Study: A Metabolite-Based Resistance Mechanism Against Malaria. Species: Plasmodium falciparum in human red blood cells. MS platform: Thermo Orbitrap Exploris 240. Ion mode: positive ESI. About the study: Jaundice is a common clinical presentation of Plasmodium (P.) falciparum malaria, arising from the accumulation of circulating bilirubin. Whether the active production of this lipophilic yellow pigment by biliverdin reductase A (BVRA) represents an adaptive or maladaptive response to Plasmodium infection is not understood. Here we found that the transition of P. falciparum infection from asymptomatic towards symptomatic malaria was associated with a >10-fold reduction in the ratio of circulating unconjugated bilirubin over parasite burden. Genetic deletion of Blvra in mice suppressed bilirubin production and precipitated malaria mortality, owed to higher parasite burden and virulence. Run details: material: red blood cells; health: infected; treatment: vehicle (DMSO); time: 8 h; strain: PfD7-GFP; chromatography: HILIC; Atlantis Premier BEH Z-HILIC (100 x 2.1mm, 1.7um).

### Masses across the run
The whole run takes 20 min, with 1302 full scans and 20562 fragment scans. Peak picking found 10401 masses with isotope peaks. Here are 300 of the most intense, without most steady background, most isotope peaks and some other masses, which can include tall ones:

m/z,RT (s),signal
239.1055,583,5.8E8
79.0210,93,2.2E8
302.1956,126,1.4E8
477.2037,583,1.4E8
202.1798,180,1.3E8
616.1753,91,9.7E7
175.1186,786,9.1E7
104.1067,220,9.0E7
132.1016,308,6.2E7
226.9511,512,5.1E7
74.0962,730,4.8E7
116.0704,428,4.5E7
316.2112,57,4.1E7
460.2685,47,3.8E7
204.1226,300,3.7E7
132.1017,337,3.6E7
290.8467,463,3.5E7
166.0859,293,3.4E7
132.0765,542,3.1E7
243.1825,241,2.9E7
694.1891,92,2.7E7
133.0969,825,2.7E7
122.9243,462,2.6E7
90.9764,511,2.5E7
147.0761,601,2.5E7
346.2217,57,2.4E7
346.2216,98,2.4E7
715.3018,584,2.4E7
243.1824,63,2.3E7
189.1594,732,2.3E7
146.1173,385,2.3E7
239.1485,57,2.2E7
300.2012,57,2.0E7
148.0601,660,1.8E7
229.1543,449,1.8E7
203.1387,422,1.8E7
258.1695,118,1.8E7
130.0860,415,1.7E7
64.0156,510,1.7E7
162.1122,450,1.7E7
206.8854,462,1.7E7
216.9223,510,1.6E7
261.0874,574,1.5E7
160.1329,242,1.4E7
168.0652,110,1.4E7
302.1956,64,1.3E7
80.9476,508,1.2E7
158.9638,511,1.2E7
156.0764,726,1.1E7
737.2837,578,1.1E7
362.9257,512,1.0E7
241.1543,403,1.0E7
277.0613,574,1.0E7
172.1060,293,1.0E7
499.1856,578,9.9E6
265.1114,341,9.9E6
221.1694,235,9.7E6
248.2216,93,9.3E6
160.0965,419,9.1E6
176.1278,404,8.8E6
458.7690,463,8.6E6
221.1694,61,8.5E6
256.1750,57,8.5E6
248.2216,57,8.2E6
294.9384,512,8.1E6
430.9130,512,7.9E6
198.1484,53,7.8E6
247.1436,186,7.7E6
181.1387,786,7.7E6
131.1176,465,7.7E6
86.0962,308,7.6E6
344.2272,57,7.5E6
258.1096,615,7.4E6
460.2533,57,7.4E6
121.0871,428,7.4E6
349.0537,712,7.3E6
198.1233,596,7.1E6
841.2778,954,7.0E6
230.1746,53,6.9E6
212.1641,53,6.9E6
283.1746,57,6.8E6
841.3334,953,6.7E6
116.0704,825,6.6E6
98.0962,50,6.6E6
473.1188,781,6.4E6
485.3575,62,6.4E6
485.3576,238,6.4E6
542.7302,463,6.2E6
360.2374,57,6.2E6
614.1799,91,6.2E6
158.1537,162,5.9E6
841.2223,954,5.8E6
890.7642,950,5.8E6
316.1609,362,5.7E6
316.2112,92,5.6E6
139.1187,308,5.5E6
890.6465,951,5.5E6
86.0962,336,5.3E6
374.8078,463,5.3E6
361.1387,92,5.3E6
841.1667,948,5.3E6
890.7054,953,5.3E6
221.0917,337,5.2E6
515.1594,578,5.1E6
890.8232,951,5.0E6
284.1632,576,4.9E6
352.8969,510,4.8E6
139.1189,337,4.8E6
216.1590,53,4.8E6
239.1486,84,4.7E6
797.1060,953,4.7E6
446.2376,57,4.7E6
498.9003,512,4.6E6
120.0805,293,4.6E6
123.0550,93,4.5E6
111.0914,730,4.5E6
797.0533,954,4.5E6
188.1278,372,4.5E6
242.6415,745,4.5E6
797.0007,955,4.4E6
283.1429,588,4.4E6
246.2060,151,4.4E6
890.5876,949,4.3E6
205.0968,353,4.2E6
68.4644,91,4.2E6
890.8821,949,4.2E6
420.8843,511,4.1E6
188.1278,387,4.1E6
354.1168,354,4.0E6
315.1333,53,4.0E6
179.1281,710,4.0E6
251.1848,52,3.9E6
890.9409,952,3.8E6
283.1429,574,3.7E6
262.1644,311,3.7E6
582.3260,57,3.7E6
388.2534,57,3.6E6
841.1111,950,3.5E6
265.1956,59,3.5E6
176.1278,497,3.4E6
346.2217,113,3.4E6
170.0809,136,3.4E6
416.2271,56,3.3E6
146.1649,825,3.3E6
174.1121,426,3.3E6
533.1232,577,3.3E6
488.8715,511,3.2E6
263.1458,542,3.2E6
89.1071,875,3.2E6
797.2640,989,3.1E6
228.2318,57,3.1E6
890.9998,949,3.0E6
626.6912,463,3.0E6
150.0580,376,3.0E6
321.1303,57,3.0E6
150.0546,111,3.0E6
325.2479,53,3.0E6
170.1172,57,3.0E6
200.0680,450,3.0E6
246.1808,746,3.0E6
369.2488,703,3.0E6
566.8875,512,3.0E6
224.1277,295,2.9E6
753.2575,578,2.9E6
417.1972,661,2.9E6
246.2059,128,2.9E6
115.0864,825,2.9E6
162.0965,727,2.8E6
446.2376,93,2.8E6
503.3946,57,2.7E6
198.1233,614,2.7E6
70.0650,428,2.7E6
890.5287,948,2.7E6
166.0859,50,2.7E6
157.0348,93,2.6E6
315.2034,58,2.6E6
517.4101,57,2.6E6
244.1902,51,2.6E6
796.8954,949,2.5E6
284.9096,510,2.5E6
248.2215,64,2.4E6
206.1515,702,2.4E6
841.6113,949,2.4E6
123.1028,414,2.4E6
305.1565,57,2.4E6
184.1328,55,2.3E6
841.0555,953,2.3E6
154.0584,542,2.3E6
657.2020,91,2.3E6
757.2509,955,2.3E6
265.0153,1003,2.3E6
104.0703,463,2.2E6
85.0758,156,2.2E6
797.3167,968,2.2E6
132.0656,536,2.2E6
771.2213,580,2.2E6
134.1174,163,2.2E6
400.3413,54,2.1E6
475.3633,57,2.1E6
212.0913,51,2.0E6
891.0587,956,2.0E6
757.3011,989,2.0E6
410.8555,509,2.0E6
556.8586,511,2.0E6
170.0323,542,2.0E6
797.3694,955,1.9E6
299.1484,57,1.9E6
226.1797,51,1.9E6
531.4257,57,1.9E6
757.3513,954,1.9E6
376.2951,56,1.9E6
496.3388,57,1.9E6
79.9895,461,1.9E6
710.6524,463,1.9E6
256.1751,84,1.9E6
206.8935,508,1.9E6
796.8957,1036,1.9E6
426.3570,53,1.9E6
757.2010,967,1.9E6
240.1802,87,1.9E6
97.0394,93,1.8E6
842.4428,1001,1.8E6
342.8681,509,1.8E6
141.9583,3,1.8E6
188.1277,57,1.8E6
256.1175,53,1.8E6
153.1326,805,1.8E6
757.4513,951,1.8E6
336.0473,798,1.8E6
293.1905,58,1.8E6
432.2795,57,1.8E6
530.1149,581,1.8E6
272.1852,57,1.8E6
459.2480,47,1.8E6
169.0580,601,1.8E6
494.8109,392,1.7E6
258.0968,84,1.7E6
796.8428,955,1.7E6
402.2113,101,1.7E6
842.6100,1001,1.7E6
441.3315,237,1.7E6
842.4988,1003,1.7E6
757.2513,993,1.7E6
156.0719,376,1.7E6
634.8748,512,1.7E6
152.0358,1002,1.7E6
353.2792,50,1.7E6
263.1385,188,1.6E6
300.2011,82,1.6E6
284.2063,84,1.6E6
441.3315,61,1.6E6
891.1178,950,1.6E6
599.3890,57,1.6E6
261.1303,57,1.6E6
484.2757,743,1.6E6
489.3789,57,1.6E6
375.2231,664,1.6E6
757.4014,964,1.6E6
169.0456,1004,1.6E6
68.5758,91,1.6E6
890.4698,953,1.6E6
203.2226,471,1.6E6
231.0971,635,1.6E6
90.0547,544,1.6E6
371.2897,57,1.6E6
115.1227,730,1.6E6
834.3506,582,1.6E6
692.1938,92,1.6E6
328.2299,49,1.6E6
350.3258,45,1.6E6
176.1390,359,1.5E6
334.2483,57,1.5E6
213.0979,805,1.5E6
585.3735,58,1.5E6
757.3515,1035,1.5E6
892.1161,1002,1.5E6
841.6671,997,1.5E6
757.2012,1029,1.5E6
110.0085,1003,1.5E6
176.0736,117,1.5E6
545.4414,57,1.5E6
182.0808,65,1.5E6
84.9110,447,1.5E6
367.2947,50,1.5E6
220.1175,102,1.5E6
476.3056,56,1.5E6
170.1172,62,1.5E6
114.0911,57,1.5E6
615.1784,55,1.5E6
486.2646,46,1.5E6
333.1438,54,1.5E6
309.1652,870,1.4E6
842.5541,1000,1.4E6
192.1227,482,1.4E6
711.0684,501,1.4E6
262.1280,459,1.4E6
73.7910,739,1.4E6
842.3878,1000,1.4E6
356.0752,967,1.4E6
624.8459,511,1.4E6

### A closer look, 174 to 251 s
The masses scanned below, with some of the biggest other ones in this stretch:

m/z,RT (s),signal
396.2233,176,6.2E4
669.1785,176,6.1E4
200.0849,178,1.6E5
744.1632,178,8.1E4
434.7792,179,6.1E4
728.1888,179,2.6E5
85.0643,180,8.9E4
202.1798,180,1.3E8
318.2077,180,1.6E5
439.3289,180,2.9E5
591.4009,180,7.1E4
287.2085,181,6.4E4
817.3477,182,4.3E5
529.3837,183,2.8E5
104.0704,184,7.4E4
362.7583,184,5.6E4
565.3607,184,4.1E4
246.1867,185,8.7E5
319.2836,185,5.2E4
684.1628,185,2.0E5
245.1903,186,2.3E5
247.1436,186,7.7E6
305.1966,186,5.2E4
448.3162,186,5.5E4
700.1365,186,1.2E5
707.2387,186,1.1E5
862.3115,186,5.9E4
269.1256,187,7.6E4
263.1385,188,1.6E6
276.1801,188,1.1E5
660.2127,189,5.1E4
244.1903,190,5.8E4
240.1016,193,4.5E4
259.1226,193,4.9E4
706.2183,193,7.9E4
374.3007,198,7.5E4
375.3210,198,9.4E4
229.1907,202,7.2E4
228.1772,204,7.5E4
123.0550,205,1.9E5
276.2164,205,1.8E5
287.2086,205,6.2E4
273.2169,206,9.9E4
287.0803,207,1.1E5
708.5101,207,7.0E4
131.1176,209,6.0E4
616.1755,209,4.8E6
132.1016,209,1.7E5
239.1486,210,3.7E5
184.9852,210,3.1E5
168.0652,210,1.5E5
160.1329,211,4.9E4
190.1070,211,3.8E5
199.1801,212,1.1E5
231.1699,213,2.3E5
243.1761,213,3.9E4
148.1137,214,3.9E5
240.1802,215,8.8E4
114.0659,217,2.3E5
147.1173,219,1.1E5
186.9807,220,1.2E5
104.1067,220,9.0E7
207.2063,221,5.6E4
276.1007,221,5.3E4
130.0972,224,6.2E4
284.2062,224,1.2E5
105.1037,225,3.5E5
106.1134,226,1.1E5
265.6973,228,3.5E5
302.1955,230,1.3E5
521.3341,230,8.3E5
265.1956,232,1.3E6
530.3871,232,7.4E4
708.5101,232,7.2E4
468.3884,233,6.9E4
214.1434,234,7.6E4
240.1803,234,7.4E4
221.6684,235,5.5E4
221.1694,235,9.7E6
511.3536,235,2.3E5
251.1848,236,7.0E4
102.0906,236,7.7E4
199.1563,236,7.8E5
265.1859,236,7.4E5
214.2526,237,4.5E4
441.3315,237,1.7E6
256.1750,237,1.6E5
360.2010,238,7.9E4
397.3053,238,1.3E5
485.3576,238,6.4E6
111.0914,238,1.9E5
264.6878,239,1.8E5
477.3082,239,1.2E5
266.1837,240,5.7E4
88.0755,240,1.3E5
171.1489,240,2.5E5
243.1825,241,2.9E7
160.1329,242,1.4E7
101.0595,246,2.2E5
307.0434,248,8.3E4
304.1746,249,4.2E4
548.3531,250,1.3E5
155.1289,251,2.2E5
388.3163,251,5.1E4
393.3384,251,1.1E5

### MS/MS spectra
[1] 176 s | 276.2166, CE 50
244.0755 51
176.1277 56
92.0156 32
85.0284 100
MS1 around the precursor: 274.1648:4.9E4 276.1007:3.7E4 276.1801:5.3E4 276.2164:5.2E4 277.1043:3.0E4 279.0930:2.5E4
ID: Ion formula probably C14H30NO4+. Estimated probability 0.64. The spectrum may be mixed.
Peaks:
- 85.0284: C4H5O2+
- 176.1277: C8H18NO3+

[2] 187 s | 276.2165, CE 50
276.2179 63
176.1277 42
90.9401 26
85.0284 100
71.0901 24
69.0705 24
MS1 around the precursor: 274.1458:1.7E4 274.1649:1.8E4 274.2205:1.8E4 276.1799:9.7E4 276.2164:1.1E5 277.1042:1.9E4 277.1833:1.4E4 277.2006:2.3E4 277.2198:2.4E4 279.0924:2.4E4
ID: Ion formula probably C14H30NO4+. Estimated probability 0.51.
Peaks:
- 69.0705: C5H9+
- 85.0284: C4H5O2+
- 176.1277: C8H18NO3+
- 276.2179: C14H30NO4+ (precursor)

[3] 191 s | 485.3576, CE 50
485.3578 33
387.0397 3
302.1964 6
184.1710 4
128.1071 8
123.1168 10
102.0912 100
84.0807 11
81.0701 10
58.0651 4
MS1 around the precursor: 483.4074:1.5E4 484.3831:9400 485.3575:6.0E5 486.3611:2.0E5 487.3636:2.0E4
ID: The ion is C26H49N2O6+. Estimated probability 0.99. Likely class: Piperidines.
Peaks:
- 81.0701: C6H9+
- 84.0807: C5H10N+
- 102.0912: C5H12NO+
- 123.1168: C9H15+
- 128.1071: C7H14NO+
- 302.1964: C15H28NO5+
- 485.3578: C26H49N2O6+ (precursor)

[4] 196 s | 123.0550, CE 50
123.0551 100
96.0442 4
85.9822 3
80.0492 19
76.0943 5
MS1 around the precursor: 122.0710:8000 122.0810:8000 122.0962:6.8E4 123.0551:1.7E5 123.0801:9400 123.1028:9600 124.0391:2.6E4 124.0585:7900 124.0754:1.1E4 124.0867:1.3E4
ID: Likely formula C6H6N2O ([M+H]+, ion C6H7N2O+). Estimated probability 0.97.
Peaks:
- 80.0492: C5H6N+ (HNCO lost)
- 96.0442: C5H6NO+ (HCN lost)
- 123.0551: C6H7N2O+ (precursor)

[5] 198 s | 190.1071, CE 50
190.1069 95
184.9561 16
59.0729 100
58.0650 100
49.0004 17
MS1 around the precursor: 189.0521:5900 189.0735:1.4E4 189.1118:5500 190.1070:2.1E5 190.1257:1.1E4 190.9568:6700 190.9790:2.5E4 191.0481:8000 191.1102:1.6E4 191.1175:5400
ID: The ion is C8H16NO4+. Estimated probability 0.98.
Peaks:
- 58.0650: C3H8N+
- 190.1069: C8H16NO4+ (precursor)

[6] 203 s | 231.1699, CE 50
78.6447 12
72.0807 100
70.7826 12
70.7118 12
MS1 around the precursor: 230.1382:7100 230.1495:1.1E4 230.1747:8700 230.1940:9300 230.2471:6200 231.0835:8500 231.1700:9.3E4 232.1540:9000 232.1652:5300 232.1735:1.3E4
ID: Likely formula C11H22N2O3 ([M+H]+, ion C11H23N2O3+). Estimated probability 0.93. Likely class: Carboxylic acids and derivatives. A better scan would help confirm this.
Ranked candidates for C11H22N2O3 [M+H]+:
- Valylleucine, CC(C)CC(NC(=O)C(N)C(C)C)C(=O)O (7%)
- ValylIsoleucine, CCC(C)C(NC(=O)C(N)C(C)C)C(=O)O (4%)
- not listed (89%)
Peaks:
- 72.0807: C4H10N+

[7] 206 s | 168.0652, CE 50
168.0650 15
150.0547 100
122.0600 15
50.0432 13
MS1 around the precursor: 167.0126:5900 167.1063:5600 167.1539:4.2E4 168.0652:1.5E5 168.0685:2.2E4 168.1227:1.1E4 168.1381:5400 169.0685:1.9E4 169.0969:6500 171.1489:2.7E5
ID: Likely formula C8H9NO3 ([M+H]+, ion C8H10NO3+). Estimated probability 0.83.
Ranked candidates for C8H9NO3 [M+H]+:
- Pyridoxal, Cc1ncc(CO)c(C=O)c1O (43%)
- 4-Methyl-3-hydroxyanthranilic acid, Cc1ccc(C(=O)O)c(N)c1O (4%)
- 3-ethenyl-1-(2-hydroxyethyl)pyrrole-2,5-dione, C=CC1=CC(=O)N(CCO)C1=O (3%)
- not listed (50%)
Peaks:
- 122.0600: C7H8NO+ (CH2O2 lost)
- 150.0547: C8H8NO2+ (H2O lost)
- 168.0650: C8H10NO3+ (precursor)

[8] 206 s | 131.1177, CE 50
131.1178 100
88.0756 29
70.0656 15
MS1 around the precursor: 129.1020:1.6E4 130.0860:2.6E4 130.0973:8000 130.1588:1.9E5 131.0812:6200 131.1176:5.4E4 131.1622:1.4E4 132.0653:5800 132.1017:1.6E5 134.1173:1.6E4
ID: Likely formula C6H14N2O ([M+H]+, ion C6H15N2O+). Estimated probability 0.88.
Ranked candidates for C6H14N2O [M+H]+:
- 1-Piperazineethanol, OCCN1CCNCC1 (13%)
- not listed (87%)
Peaks:
- 70.0656: C4H8N+ (C2H7NO lost)
- 88.0756: C4H10NO+ (C2H5N lost)
- 131.1178: C6H15N2O+ (precursor)

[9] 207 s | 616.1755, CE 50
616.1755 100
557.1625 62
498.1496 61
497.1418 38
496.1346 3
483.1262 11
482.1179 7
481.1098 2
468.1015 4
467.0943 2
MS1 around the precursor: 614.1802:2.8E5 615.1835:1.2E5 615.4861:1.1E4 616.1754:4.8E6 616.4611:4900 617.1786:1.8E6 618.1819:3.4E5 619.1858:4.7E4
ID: Ranked ion formulas (unconfirmed): C28H30N3O13+, score 0.10.

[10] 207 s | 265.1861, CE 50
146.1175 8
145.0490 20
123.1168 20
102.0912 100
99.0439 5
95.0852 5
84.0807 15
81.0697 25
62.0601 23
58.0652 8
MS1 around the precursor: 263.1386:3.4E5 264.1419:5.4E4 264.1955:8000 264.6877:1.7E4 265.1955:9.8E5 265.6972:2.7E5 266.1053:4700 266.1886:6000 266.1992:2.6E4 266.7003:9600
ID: By mass alone: 146.1175 C7H16NO2+, 102.0912 C5H12NO+, 84.0807 C5H10N+, 62.0601 C2H8NO+, 58.0652 C3H8N+. Commonly read as 84.0807 (lysine or pipecolate immonium), though other structures fit. Ranked ion formulas (unconfirmed): C10H25N4O4+, score 0.27. The spectrum may be mixed.

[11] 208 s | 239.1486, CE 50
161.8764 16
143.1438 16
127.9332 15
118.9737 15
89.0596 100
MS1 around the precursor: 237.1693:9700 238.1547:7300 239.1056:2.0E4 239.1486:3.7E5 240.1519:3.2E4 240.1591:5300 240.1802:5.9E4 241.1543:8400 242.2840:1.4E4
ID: Likely formula C10H22O6 ([M+H]+, ion C10H23O6+). Estimated probability 0.77.
Ranked candidates for C10H22O6 [M+H]+:
- pentaethylene glycol, OCCOCCOCCOCCOCCO (48%)
- not listed (52%)
Peaks:
- 89.0596: C4H9O2+
- 143.1438: C9H19O+ (CH4O5 lost)

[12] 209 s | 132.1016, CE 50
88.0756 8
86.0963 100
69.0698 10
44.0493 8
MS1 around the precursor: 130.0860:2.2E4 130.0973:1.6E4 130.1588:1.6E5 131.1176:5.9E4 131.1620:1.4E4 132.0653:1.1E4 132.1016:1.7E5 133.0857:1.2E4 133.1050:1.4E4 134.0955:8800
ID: Likely Leucine, CC(C)CC(N)C(=O)O or a close isomer (C6H13NO2, [M+H]+). Estimated probability 0.82. Likely class: Carboxylic acids and derivatives.
Peaks:
- 44.0493: C2H6N+ (C4H8O2 lost)
- 69.0698: C5H9+ (CH5NO2 lost)
- 86.0963: C5H12N+ (CH2O2 lost)
- 88.0756: C4H10NO+ (C2H4O lost)

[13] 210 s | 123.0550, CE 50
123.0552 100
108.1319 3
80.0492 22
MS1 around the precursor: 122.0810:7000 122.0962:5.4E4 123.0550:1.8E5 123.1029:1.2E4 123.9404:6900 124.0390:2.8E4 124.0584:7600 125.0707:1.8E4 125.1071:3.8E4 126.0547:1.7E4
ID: [M+H]+ of C6H6N2O, probably Nicotinamide, NC(=O)c1cccnc1. Estimated probability 0.83. Likely class: Pyridines and derivatives. A better scan would help confirm this.
Ranked candidates for C6H6N2O [M+H]+:
- Nicotinamide, NC(=O)c1cccnc1 (83%)
- Isonicotinamide, NC(=O)c1ccncc1 (7%)
- not listed (10%)
Peaks:
- 80.0492: C5H6N+ (HNCO lost)
- 123.0552: C6H7N2O+ (precursor)

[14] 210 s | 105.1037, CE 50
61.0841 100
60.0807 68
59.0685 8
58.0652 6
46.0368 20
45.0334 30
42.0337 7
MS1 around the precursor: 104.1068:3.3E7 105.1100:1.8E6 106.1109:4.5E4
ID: By mass alone: 60.0807 C3H10N+, 58.0652 C3H8N+, 45.0334 C2H5O+. The spectrum may be mixed.

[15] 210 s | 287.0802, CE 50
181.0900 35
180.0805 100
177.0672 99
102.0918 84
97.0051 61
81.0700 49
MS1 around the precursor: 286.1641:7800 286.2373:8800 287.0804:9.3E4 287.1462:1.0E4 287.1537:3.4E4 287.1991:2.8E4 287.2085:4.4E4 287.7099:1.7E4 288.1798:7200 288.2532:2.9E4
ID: Likely formula C9H20O6P2 ([M+H]+, ion C9H21O6P2+). Estimated probability 0.71. The spectrum may be mixed.
Ranked candidates for C9H20O6P2 [M+H]+:
- CCC1(COP(C)(=O)OC)COP(C)(=O)OC1 (39%)
- not listed (61%)
Peaks:
- 81.0700: C6H9+
- 97.0051: CH6O3P+
- 177.0672: C7H14O3P+

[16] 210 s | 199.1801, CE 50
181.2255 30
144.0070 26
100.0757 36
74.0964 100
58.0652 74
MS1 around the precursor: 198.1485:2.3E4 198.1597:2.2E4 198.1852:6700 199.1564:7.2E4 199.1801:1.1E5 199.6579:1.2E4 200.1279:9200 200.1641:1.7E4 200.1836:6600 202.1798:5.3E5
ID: Likely formula C11H22N2O ([M+H]+, ion C11H23N2O+). Estimated probability 0.78.
Peaks:
- 58.0652: C3H8N+
- 74.0964: C4H12N+
- 100.0757: C5H10NO+ (C6H13N lost)

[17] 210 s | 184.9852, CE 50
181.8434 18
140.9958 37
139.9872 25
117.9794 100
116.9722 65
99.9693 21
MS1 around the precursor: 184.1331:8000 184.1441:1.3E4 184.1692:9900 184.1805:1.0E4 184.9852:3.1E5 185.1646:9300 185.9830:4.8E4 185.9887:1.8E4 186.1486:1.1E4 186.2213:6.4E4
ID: Reads as inorganic or metal-containing ion. Estimated probability 0.80.

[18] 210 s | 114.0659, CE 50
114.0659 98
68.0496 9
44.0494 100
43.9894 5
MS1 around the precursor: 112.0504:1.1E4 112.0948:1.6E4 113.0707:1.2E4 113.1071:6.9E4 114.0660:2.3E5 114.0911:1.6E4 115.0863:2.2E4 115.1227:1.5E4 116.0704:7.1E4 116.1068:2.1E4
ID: Likely formula C4H7N3O ([M+H]+, ion C4H8N3O+). Estimated probability 0.85.
Ranked candidates for C4H7N3O [M+H]+:
- Creatinine, CN1CC(=O)NC1=N (37%)
- not listed (63%)
Peaks:
- 44.0494: C2H6N+ (C2H2N2O lost)
- 114.0659: C4H8N3O+ (precursor)

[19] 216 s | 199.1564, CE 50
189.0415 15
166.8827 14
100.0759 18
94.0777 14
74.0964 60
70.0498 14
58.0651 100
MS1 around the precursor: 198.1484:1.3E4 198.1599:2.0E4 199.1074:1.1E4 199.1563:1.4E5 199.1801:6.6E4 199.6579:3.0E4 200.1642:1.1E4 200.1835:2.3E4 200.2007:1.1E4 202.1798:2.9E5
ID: By mass alone: 100.0759 C5H10NO+, 74.0964 C4H12N+, 58.0651 C3H8N+.

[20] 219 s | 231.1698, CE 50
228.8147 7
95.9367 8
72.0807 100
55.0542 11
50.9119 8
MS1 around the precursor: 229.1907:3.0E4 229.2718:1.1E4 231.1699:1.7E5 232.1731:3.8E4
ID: Likely formula C11H22N2O3 ([M+H]+, ion C11H23N2O3+). Estimated probability 0.90. Likely class: Carboxylic acids and derivatives.
Ranked candidates for C11H22N2O3 [M+H]+:
- ValylIsoleucine, CCC(C)C(NC(=O)C(N)C(C)C)C(=O)O (29%)
- Valylleucine, CC(C)CC(NC(=O)C(N)C(C)C)C(=O)O (13%)
- not listed (58%)
Peaks:
- 55.0542: C4H7+
- 72.0807: C4H10N+

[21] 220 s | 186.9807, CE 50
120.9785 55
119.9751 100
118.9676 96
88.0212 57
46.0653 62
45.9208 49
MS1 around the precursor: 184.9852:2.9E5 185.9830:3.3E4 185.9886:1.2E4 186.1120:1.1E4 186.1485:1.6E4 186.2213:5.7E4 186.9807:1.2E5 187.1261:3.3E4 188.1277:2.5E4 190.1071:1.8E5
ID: Reads as inorganic or metal-containing ion. Estimated probability 0.65.

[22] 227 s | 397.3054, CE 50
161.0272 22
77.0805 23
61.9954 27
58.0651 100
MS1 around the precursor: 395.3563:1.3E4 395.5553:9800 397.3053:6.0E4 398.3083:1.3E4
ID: Ion formula probably C22H41N2O4+. Estimated probability 0.61.
Ranked candidates for C22H40N2O4 [M+H]+:
- bis(2,2,6,6-tetramethylpiperidin-4-yl) butanedioate, CC1(C)CC(OC(=O)CCC(=O)OC2CC(C)(C)NC(C)(C)C2)CC(C)(C)N1 (28%)
- not listed (72%)
Peaks:
- 58.0651: C3H8N+

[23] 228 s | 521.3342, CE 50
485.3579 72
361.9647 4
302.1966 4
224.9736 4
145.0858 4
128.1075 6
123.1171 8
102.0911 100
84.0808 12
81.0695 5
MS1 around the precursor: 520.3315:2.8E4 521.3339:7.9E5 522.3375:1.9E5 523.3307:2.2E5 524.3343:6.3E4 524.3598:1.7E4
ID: Precursor loses HCl to 485.3579. By mass alone: 123.1171 C9H15+, 102.0911 C5H12NO+, 84.0808 C5H10N+. Ranked ion formulas (unconfirmed): C26H50ClN2O6+, score 0.12.

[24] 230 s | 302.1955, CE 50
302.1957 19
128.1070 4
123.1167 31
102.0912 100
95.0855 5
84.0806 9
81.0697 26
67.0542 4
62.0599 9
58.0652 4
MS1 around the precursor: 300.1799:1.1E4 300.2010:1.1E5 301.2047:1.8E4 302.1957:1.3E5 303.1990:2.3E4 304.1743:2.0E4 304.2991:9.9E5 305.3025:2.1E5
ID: Tentatively CC1(C)CC(OC(=O)CCC(=O)O)CC(C)(C)N1CCO (C15H27NO5, [M+H]+). Estimated probability 0.64.
Ranked candidates for C15H27NO5 [M+H]+:
- CC1(C)CC(OC(=O)CCC(=O)O)CC(C)(C)N1CCO (64%)
- CC1(C)CC(O)CC(C)(C)N1CCOC(=O)CCC(=O)O (5%)
- CCON1C(C)(C)CC(OC(=O)CCC(=O)O)CC1(C)C (4%)
- CC(O)N1C(C)(C)CC(OC(=O)CCC(=O)O)CC1(C)C (3%)
- not listed (24%)
Peaks:
- 58.0652: C3H8N+
- 62.0599: C2H8NO+
- 81.0697: C6H9+
- 84.0806: C5H10N+
- 95.0855: C7H11+
- 102.0912: C5H12NO+
- 123.1167: C9H15+
- 302.1957: C15H28NO5+ (precursor)

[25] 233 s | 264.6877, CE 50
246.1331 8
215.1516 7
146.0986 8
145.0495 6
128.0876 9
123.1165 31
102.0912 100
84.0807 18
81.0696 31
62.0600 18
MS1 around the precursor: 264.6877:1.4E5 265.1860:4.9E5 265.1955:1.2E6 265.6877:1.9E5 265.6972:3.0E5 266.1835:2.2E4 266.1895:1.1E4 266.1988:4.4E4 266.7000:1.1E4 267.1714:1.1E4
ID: By mass alone: 62.0600 C2H8NO+. The spectrum may be mixed.

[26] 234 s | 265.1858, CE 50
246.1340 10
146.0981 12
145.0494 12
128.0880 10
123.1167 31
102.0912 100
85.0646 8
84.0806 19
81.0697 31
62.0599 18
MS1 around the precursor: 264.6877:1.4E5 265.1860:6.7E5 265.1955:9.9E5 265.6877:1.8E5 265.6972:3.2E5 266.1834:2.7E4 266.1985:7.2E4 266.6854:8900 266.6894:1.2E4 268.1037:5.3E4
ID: By mass alone: 102.0912 C5H12NO+, 84.0806 C5H10N+, 62.0599 C2H8NO+. Commonly read as 84.0806 (lysine or pipecolate immonium), though other structures fit. The spectrum may be mixed.

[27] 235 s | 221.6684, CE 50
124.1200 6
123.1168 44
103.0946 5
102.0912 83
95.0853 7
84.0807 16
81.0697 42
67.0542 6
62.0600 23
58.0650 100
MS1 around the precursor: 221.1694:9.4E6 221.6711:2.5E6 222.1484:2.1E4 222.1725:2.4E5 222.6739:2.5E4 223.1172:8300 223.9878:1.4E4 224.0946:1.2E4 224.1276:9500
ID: No confident match or formula. The spectrum may be mixed.

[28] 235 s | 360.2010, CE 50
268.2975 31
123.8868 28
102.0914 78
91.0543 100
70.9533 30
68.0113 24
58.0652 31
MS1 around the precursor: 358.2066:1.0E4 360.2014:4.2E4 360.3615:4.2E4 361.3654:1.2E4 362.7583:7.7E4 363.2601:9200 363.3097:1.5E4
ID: By mass alone: 102.0914 C5H12NO+, 91.0543 C7H7+, 58.0652 C3H8N+. Commonly read as 91.0543 (benzyl or tropylium), though other structures fit.

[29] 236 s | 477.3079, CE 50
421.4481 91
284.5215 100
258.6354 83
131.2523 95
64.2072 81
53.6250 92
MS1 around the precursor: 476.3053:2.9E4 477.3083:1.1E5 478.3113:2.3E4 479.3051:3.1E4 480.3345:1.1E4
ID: Ion formula probably C20H46NO11+. What was isolated is the M+1 isotope of that ion.

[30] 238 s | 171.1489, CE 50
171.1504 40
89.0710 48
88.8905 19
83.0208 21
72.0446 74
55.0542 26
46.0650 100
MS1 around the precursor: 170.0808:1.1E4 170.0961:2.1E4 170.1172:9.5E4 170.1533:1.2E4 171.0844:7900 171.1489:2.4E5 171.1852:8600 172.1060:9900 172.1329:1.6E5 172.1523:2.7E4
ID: Best structure, with high confidence: 3-Cyclohexyl-1,1-dimethylurea, CN(C)C(=O)NC1CCCCC1 (C9H18N2O, [M+H]+). Estimated probability 0.90. Likely class: Organic carbonic acids and derivatives.
Ranked candidates for C9H18N2O [M+H]+:
- 3-Cyclohexyl-1,1-dimethylurea, CN(C)C(=O)NC1CCCCC1 (90%)
- not listed (10%)
Peaks:
- 46.0650: C2H8N+
- 55.0542: C4H7+
- 72.0446: C3H6NO+ (C6H13N lost)
- 89.0710: C3H9N2O+ (C6H10 lost)
- 171.1504: C9H19N2O+ (precursor)

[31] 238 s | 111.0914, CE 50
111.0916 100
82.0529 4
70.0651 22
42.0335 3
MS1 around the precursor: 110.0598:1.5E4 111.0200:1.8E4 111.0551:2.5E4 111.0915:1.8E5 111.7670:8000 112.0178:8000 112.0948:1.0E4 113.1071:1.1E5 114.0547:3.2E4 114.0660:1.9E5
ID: The ion is C6H11N2+. Estimated probability 0.99.
Peaks:
- 42.0335: C2H4N+ (C4H7N lost)
- 70.0651: C4H8N+ (C2H3N lost)
- 111.0916: C6H11N2+ (precursor)

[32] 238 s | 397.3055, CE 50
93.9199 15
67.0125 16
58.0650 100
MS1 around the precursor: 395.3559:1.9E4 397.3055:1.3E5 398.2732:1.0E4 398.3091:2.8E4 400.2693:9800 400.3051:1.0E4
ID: The ion is C22H41N2O4+. Estimated probability 0.93.
Ranked candidates for C22H40N2O4 [M+H]+:
- bis(2,2,6,6-tetramethylpiperidin-4-yl) butanedioate, CC1(C)CC(OC(=O)CCC(=O)OC2CC(C)(C)NC(C)(C)C2)CC(C)(C)N1 (28%)
- not listed (72%)
Peaks:
- 58.0650: C3H8N+

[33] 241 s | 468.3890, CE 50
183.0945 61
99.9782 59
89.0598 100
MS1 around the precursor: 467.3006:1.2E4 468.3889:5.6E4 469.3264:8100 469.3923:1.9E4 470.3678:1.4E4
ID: Ion formula probably C24H54NO7+. A better scan would help confirm this.

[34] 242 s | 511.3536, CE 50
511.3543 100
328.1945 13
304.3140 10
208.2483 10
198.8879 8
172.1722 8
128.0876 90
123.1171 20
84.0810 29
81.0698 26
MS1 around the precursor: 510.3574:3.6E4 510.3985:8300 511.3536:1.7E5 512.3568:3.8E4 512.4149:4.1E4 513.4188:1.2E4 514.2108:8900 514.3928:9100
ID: By mass alone: 123.1171 C9H15+, 84.0810 C5H10N+, 81.0698 C6H9+. Commonly read as 84.0810 (lysine or pipecolate immonium), though other structures fit.

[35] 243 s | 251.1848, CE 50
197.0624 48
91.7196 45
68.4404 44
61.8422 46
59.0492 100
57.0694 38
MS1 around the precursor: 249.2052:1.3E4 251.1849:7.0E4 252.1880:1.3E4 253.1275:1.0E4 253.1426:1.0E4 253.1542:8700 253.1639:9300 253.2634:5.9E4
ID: The ion is C12H27O5+. Some main peaks are unassigned, so the spectrum may be mixed.

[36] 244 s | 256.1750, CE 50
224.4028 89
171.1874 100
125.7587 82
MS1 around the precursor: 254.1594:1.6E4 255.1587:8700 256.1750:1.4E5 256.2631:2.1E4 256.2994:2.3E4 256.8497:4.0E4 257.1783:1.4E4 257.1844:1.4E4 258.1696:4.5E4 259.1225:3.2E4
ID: Ion formula probably C10H26NO6+. A better scan would help confirm this. Some main peaks are unassigned, so the spectrum may be mixed.

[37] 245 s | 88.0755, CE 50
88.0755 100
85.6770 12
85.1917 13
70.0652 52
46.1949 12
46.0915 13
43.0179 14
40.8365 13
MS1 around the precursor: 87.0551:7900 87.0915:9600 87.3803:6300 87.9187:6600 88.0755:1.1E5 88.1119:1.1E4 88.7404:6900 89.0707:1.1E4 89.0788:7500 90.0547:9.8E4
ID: Likely formula C4H9NO ([M+H]+, ion C4H10NO+). Estimated probability 0.88.
Ranked candidates for C4H9NO [M+H]+:
- Dimethylacetamide, CC(=O)N(C)C (12%)
- 3-aminobutan-2-one, CC(=O)C(C)N (7%)
- pyrrolidin-3-ol, OC1CCNC1 (4%)
- 2-(1-Aziridinyl)ethanol, OCCN1CC1 (3%)
- not listed (74%)
Peaks:
- 43.0179: C2H3O+ (C2H7N lost)
- 70.0652: C4H8N+ (H2O lost)
- 88.0755: C4H10NO+ (precursor)

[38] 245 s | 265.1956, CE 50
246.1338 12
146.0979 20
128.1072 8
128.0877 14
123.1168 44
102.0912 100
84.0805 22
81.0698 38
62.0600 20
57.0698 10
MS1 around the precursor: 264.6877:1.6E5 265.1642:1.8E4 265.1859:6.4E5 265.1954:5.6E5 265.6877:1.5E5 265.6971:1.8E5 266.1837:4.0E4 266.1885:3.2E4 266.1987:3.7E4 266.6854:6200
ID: By mass alone: 102.0912 C5H12NO+, 81.0698 C6H9+, 62.0600 C2H8NO+, 57.0698 C4H9+. The spectrum may be mixed.

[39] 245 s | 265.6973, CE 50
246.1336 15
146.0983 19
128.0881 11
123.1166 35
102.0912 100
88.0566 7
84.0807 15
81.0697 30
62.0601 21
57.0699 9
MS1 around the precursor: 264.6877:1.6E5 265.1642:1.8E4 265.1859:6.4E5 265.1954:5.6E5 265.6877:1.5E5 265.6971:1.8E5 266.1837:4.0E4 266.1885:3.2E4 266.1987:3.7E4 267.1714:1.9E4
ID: By mass alone: 62.0601 C2H8NO+, 57.0699 C4H9+. The spectrum may be mixed.

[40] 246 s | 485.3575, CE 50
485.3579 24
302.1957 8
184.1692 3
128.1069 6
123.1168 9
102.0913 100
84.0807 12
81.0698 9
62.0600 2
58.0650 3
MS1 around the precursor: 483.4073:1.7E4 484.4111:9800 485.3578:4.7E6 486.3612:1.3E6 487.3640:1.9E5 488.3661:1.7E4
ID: The ion is C26H49N2O6+. Estimated probability 0.99. Likely class: Piperidines.
Peaks:
- 81.0698: C6H9+
- 84.0807: C5H10N+
- 102.0913: C5H12NO+
- 123.1168: C9H15+
- 128.1069: C7H14NO+
- 302.1957: C15H28NO5+
- 485.3579: C26H49N2O6+ (precursor)

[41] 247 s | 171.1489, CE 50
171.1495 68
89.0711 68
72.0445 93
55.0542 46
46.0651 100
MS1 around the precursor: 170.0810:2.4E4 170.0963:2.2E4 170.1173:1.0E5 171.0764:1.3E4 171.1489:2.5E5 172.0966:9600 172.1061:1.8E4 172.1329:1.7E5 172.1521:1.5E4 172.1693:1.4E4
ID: Likely formula C9H18N2O ([M+H]+, ion C9H19N2O+). Estimated probability 0.99. Likely class: Organic carbonic acids and derivatives.
Ranked candidates for C9H18N2O [M+H]+:
- 3-Cyclohexyl-1,1-dimethylurea, CN(C)C(=O)NC1CCCCC1 (19%)
- not listed (81%)
Peaks:
- 46.0651: C2H8N+
- 55.0542: C4H7+
- 72.0445: C3H6NO+ (C6H13N lost)
- 89.0711: C3H9N2O+ (C6H10 lost)
- 171.1495: C9H19N2O+ (precursor)

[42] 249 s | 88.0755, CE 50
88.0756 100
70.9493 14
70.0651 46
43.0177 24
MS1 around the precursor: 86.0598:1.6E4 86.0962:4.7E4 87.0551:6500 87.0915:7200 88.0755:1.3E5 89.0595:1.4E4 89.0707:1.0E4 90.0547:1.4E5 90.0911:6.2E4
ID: Likely formula C4H9NO ([M+H]+, ion C4H10NO+). Estimated probability 0.90.
Ranked candidates for C4H9NO [M+H]+:
- 2-(1-Aziridinyl)ethanol, OCCN1CC1 (32%)
- 3-aminobut-3-en-2-ol, C=C(N)C(C)O (6%)
- (1-methylaziridin-2-yl)methanol, CN1CC1CO (4%)
- not listed (58%)
Peaks:
- 43.0177: C2H3O+ (C2H7N lost)
- 70.0651: C4H8N+ (H2O lost)
- 88.0756: C4H10NO+ (precursor)

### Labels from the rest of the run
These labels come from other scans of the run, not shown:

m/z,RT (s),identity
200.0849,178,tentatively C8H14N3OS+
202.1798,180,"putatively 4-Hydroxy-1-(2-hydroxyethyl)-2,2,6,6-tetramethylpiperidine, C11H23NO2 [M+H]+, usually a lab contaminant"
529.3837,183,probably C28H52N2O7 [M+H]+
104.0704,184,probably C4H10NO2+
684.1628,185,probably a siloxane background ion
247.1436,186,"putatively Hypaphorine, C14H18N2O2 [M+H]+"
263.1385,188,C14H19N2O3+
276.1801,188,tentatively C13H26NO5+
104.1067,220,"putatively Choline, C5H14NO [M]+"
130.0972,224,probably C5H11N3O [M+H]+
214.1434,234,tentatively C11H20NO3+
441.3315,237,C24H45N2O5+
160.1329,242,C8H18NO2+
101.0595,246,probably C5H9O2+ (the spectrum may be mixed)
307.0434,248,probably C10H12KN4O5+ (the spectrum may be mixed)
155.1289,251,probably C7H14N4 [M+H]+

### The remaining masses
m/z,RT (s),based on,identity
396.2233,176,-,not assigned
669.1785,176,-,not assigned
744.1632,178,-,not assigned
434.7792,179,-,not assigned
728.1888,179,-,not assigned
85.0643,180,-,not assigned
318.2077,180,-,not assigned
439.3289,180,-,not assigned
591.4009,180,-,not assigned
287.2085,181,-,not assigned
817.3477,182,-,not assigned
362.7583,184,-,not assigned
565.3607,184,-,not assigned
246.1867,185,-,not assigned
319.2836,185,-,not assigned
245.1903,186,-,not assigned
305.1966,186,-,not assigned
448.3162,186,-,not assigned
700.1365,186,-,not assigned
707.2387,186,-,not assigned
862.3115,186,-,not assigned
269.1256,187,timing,probably [M+Na]+ of the molecule that gives 247.1436 (putatively Hypaphorine)
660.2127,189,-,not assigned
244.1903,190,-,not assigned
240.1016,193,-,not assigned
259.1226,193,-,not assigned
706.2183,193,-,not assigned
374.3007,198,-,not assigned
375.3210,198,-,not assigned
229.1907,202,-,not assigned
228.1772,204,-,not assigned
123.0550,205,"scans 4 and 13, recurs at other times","likely Nicotinamide, C6H6N2O [M+H]+ (perhaps background, or a peak's tail)"
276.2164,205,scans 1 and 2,tentatively C14H30NO4+ (the spectrum may be mixed)
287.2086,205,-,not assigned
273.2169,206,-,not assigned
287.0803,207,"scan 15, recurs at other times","probably C9H20O6P2 [M+H]+ (the spectrum may be mixed) (perhaps background, or a peak's tail)"
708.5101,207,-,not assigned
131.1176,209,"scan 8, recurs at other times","probably C6H14N2O [M+H]+ (perhaps background, or a peak's tail)"
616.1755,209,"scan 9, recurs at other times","not assigned (perhaps background, or a peak's tail)"
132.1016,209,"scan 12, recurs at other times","likely Leucine or an isomer, C6H13NO2 [M+H]+ (perhaps background, or a peak's tail)"
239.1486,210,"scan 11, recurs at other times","probably C10H22O6 [M+H]+ (perhaps background, or a peak's tail)"
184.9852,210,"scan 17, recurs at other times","probably an inorganic or metal-containing ion (perhaps background, or a peak's tail)"
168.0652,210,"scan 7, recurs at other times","probably C8H9NO3 [M+H]+ (perhaps background, or a peak's tail)"
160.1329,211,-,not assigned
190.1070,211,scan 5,C8H16NO4+
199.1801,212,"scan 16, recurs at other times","probably C11H22N2O [M+H]+ (perhaps background, or a peak's tail)"
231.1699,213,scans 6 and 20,probably C11H22N2O3 [M+H]+
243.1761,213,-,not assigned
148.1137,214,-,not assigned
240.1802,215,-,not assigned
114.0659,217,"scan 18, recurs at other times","probably C4H7N3O [M+H]+ (perhaps background, or a peak's tail)"
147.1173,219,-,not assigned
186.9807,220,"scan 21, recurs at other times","probably an inorganic or metal-containing ion (perhaps background, or a peak's tail)"
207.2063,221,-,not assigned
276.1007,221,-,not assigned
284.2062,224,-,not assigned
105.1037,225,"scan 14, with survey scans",probably an isotope peak of 104.1067
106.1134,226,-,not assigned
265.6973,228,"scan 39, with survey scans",probably an isotope peak of 265.1956
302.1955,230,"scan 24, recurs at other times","tentatively CC1(C)CC(OC(=O)CCC(=O)O)CC(C)(C)N1CCO, C15H27NO5 [M+H]+, usually a lab contaminant (perhaps background, or a peak's tail)"
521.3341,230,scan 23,not assigned
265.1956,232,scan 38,not assigned
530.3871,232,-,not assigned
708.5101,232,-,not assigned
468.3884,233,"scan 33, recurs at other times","tentatively C24H54NO7+ (perhaps background, or a peak's tail)"
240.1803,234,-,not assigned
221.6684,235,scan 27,not assigned
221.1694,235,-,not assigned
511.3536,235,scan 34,not assigned
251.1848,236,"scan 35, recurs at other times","probably C12H27O5+ (the spectrum may be mixed) (perhaps background, or a peak's tail)"
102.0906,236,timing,probably an in-source fragment of the molecule that gives 485.3576 (C26H49N2O6+)
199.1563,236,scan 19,not assigned
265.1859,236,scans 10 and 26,not assigned
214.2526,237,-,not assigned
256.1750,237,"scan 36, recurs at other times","tentatively C10H26NO6+ (the spectrum may be mixed) (perhaps background, or a peak's tail)"
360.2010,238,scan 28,not assigned
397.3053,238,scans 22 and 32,tentatively C22H41N2O4+
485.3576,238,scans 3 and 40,C26H49N2O6+
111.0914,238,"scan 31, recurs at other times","C6H11N2+ (perhaps background, or a peak's tail)"
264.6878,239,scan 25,not assigned
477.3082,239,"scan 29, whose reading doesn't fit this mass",not assigned
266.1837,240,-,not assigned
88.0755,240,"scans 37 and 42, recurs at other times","probably C4H9NO [M+H]+ (perhaps background, or a peak's tail)"
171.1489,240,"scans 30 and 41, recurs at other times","3-Cyclohexyl-1,1-dimethylurea, C9H18N2O [M+H]+ (perhaps background, or a peak's tail)"
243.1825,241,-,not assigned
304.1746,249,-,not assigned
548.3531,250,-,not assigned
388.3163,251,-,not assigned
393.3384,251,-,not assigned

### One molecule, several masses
- At 186 s, 2 masses probably come from one molecule, putatively Hypaphorine (C14H18N2O2): 247.1436 [M+H]+ and 269.1256 [M+Na]+.